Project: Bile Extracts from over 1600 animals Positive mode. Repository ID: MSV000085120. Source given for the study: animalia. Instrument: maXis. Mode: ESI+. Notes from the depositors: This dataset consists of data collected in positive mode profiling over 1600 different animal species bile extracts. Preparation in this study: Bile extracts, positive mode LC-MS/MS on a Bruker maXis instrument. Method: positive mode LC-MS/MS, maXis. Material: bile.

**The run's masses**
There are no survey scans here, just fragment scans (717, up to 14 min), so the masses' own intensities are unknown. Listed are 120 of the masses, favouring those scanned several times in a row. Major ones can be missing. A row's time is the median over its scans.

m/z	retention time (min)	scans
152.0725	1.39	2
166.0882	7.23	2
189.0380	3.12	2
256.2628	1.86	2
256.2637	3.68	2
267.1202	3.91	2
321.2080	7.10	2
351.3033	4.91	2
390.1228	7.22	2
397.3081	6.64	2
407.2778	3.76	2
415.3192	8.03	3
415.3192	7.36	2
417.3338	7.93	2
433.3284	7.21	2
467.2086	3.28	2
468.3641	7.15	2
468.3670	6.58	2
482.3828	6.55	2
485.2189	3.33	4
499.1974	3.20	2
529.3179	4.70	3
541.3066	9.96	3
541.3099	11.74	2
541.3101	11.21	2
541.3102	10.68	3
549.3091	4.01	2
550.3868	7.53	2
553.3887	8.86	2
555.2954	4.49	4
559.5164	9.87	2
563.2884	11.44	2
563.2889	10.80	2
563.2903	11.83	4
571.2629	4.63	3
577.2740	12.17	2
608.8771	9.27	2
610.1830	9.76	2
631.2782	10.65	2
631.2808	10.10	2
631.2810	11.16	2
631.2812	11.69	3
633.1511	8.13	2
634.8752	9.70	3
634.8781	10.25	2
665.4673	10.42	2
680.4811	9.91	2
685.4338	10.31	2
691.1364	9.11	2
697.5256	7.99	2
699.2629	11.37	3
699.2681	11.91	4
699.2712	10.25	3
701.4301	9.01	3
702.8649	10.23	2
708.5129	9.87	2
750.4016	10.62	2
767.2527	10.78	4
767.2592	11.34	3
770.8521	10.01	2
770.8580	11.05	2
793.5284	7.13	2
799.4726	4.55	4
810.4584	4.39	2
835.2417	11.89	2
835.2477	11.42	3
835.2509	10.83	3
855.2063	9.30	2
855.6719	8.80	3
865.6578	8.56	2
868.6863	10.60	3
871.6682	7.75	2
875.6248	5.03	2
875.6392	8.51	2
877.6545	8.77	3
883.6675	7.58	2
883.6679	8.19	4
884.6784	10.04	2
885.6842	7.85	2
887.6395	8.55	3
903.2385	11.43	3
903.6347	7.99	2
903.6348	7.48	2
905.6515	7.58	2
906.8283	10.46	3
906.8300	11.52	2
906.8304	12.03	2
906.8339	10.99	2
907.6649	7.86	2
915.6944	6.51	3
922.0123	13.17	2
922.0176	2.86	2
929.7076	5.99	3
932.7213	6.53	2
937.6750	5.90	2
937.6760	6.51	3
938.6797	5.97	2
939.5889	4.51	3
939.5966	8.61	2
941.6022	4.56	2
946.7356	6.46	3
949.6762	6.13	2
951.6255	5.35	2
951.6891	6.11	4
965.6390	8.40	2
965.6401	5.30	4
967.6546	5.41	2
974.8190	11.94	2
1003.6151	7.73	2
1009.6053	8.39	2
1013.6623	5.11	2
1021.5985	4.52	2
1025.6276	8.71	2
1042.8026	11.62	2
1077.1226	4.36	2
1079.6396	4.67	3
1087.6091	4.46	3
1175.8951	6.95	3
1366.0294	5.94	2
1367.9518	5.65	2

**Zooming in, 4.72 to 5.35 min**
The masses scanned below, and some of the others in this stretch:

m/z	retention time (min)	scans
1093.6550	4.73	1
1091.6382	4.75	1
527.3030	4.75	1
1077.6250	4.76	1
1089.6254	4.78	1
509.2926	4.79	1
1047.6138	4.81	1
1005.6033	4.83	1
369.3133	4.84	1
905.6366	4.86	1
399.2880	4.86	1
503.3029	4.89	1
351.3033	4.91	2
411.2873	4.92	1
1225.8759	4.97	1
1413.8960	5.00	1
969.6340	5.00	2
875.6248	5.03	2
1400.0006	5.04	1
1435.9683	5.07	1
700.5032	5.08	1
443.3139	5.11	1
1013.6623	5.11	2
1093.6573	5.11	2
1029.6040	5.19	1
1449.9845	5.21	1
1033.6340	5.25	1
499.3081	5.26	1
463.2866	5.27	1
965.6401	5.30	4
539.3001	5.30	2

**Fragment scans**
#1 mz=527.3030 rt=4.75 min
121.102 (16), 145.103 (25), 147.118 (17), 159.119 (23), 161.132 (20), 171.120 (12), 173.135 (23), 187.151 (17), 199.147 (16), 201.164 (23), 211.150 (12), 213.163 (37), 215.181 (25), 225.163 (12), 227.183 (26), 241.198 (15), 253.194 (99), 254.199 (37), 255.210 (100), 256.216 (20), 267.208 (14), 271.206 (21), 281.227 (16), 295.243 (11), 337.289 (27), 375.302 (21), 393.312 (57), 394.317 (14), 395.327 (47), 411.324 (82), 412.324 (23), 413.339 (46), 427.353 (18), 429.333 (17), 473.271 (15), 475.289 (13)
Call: Assigned ions: 255.210 C19H27+, 253.194 C19H25+, 227.183 C14H27S+, 213.163 C16H21+. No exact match. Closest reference: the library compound, CC(CCCC(C)(O)COS(=O)(=O)O)C1CCC2C3C(O)CC4CC(O)CCC4(C)C3CC(O)C12C ([M+H-H2O]+ 515.3037), shifted by +12.0000 (+C). Ion formula C28H47O7S+. The link is tentative.

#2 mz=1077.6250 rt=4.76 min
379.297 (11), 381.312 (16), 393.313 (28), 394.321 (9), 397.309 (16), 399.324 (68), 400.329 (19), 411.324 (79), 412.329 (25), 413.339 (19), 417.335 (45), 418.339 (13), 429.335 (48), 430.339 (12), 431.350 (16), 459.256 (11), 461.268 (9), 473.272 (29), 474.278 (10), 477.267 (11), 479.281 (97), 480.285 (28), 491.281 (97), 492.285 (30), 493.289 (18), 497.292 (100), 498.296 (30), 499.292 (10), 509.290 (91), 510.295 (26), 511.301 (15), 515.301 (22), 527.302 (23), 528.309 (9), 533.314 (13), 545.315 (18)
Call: Best ion formula, uncertain: C54H97N2O15S2+. This ion alone may not settle the call. (p = 0.58)

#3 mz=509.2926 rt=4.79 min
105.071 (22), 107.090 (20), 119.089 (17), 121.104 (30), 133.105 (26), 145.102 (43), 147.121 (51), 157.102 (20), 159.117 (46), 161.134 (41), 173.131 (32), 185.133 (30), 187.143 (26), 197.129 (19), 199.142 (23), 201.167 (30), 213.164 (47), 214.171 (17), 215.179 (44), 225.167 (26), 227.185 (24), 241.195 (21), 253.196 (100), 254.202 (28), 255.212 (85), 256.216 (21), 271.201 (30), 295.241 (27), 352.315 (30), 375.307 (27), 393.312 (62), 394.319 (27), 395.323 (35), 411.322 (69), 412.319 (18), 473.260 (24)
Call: Assigned ions: 255.212 C19H27+, 253.196 C19H25+. Composition C28H45O6S+; not identified further. (p = 0.96) Class: Steroids and steroid derivatives.

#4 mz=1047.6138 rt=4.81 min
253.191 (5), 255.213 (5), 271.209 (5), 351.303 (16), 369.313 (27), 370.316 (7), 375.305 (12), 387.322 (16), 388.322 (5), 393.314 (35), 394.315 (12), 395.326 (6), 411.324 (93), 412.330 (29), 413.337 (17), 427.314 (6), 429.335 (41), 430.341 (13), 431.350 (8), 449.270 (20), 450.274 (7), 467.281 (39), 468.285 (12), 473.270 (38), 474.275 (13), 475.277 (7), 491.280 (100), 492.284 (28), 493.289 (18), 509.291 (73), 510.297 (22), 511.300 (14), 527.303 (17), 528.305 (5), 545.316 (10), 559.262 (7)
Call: Best ion formula, uncertain: C54H95O15S2+. This ion alone may not settle the call. (p = 0.81)

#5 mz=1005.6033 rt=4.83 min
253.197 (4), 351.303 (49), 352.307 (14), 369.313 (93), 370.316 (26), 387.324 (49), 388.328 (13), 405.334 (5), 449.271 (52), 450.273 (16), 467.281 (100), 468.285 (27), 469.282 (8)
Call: Best ion formula, uncertain: C52H93O14S2+. This ion alone may not settle the call. (p = 0.66)

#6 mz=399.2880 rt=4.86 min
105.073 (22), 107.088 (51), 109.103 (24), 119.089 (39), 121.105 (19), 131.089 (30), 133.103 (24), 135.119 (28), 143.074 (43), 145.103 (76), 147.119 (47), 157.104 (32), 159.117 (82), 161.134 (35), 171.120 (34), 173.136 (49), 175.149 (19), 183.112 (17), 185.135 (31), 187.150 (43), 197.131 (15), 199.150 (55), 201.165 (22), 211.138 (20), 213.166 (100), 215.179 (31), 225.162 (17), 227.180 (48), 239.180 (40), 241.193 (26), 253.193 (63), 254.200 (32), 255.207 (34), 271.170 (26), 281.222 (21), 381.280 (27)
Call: Fragment formulas: 213.166 C16H21+, 159.117 C12H15+. Composition C26H39O3+; not identified further. (p = 0.93) Class: Steroids and steroid derivatives.

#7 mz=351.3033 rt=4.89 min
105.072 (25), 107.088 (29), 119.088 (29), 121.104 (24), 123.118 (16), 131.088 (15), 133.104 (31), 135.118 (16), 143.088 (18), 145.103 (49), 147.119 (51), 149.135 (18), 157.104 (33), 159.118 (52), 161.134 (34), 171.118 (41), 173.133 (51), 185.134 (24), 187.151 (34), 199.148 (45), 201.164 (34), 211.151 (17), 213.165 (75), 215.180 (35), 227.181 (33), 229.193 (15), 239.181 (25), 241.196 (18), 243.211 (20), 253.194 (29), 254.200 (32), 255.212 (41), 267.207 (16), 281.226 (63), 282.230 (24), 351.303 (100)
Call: Assigned ions: 281.226 C21H29+, 213.165 C16H21+, 159.118 C12H15+. Composition C26H39+; not identified further. (p = 0.94) Class: Steroids and steroid derivatives.

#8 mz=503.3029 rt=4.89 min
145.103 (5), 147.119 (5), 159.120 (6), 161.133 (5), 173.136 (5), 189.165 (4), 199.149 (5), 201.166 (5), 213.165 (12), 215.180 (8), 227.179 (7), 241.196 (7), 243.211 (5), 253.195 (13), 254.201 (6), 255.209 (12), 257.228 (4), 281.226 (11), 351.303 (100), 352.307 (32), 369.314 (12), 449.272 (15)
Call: Fragment formulas: 449.272 C26H41O4S+, 255.209 C19H27+, 253.195 C19H25+, 241.196 C18H25+, 215.180 C16H23+, 213.165 C16H21+. Ion C26H47O7S+, likely [M+H]+ of C26H46O7S; structure open. Much of the strong signal is not assigned to this ion.

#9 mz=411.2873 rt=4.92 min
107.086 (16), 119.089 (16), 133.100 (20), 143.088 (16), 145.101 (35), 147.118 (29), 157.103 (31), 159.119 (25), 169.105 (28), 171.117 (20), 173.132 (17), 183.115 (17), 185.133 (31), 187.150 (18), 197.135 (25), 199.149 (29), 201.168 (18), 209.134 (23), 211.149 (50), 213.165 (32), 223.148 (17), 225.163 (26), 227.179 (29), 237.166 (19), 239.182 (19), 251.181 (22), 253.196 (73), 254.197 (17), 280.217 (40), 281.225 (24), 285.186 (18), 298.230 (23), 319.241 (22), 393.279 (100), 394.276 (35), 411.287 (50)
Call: Fragments: 393.279 C27H37O2+, 253.196 C19H25+, 213.165 C16H21+, 211.149 C16H19+, 157.103 C12H13+, 145.101 C11H13+. Best ion formula, uncertain: C27H39O3+. (p = 0.88) Class: Steroids and steroid derivatives.

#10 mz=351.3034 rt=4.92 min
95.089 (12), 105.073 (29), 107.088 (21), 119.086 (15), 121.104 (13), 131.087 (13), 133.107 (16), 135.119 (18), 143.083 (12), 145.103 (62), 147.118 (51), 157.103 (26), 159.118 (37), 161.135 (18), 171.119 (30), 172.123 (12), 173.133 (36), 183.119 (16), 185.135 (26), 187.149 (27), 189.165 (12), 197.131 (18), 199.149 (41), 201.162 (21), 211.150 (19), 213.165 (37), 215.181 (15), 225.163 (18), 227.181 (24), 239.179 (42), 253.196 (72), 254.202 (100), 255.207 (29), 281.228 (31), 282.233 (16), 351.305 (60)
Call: Fragments: 253.196 C19H25+, 239.179 C18H23+, 213.165 C16H21+, 199.149 C15H19+, 147.118 C11H15+, 145.103 C11H13+. Composition C26H39+; not identified further. (p = 0.94) Class: Steroids and steroid derivatives.

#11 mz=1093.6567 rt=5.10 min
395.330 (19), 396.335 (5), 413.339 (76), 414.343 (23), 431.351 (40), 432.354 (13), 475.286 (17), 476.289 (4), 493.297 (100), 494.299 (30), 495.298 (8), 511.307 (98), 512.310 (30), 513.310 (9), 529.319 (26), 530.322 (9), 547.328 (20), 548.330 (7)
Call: Ion C56H101O16S2+, likely [2M+H]+ of C28H50O8S; structure open. This ion alone may not settle the call. (p = 0.72)

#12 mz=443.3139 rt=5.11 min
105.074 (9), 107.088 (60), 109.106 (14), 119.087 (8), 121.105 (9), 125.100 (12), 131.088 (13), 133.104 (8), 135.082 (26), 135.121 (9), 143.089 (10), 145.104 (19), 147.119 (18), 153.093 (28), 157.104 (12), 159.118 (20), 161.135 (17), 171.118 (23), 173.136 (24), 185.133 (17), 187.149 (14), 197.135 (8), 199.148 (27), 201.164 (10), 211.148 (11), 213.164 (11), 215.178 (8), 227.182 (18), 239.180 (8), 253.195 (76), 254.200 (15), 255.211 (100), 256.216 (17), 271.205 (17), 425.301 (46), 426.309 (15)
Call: Peaks explained: 255.211 C19H27+, 253.195 C19H25+. Composition C28H43O4+; not identified further. (p = 0.99) Class: Steroids and steroid derivatives.

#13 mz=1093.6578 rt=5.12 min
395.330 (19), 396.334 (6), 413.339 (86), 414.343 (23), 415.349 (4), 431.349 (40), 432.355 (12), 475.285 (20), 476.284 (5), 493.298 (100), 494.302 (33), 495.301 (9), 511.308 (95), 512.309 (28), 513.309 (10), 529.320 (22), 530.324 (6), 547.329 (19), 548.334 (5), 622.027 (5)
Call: Ion C56H101O16S2+, likely [2M+H]+ of C28H50O8S; structure open. This ion alone may not settle the call. (p = 0.75)

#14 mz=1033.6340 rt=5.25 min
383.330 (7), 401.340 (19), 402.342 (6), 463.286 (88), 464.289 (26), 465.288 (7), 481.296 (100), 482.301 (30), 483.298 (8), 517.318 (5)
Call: Best ion formula, uncertain: C54H97O14S2+. (p = 0.83) Class: Steroids and steroid derivatives.

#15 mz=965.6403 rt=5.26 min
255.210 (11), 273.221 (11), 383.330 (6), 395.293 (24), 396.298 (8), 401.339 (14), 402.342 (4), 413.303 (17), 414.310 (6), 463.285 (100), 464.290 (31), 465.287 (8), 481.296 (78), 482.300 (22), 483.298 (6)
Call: Best ion formula, uncertain: C54H95KNaO10+. This ion alone may not settle the call. (p = 0.65)

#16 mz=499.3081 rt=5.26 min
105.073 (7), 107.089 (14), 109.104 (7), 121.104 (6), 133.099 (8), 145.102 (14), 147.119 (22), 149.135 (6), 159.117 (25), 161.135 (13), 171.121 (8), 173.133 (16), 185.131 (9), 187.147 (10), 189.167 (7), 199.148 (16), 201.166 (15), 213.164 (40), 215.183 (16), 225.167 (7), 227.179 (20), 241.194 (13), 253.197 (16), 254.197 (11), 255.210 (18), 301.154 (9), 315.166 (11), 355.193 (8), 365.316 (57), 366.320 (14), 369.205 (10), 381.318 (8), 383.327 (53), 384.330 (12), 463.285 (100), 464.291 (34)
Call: Assigned product ions: 463.285 C27H43O4S+, 213.164 C16H21+, 159.117 C12H15+, 147.119 C11H15+. Best ion formula, uncertain: C27H47O6S+. (p = 0.65) Class: Steroids and steroid derivatives.

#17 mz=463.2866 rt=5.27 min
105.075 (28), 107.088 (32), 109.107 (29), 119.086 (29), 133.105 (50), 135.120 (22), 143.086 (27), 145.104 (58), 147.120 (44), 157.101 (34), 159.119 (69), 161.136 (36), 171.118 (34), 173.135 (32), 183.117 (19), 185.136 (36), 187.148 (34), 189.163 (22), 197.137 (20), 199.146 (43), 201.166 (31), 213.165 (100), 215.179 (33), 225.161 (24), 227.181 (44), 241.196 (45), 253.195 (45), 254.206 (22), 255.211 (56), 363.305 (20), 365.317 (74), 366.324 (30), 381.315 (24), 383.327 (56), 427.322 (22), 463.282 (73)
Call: Fragments with one fitting formula: 119.086 C9H11+.

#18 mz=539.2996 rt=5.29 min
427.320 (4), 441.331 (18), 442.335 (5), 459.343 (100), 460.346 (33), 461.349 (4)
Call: Assigned product ions: 459.343 C27H48NaO4+, 441.331 C27H46NaO3+. Ion C27H48NaO7S+, likely [M+Na]+ of C27H48O7S; structure open. (p = 0.86) Class: Steroids and steroid derivatives.

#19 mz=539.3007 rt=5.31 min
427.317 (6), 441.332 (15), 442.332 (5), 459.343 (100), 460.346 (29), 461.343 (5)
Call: Assigned ions: 459.343 C27H48NaO4+, 441.332 C27H46NaO3+, 427.317 C26H44NaO3+. Ion C27H48NaO7S+, likely [M+Na]+ of C27H48O7S; structure open. (p = 0.86) Class: Steroids and steroid derivatives.

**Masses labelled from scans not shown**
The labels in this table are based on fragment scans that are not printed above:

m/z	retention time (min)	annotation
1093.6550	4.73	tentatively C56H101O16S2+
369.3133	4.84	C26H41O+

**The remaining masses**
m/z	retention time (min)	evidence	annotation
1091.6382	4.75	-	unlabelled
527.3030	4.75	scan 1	C28H47O7S+
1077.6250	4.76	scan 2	tentatively C54H97N2O15S2+
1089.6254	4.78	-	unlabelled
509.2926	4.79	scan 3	C28H45O6S+
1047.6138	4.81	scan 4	tentatively C54H95O15S2+
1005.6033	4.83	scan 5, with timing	probably [2M+H]+ of the molecule that gives 503.3029 (C26H46O7S)
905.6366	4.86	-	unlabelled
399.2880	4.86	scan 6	C26H39O3+
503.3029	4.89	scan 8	probably C26H46O7S [M+H]+ (the spectrum may be mixed)
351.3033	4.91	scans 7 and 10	C26H39+
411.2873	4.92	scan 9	tentatively C27H39O3+
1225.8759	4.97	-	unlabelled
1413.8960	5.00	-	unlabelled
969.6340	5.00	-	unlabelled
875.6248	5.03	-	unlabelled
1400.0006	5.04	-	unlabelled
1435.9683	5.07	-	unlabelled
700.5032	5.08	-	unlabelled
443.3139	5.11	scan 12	C28H43O4+
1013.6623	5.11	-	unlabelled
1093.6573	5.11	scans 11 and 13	probably C28H50O8S [2M+H]+
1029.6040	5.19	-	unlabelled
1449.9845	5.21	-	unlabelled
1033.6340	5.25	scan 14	tentatively C54H97O14S2+
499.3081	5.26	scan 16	tentatively C27H47O6S+
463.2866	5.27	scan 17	unlabelled
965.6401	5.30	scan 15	tentatively C54H95KNaO10+
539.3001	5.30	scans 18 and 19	probably C27H48O7S [M+Na]+

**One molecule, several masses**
- At 4.89 min, 2 masses probably come from one molecule, C26H46O7S: 503.3029 [M+H]+ and 1005.6033 [2M+H]+.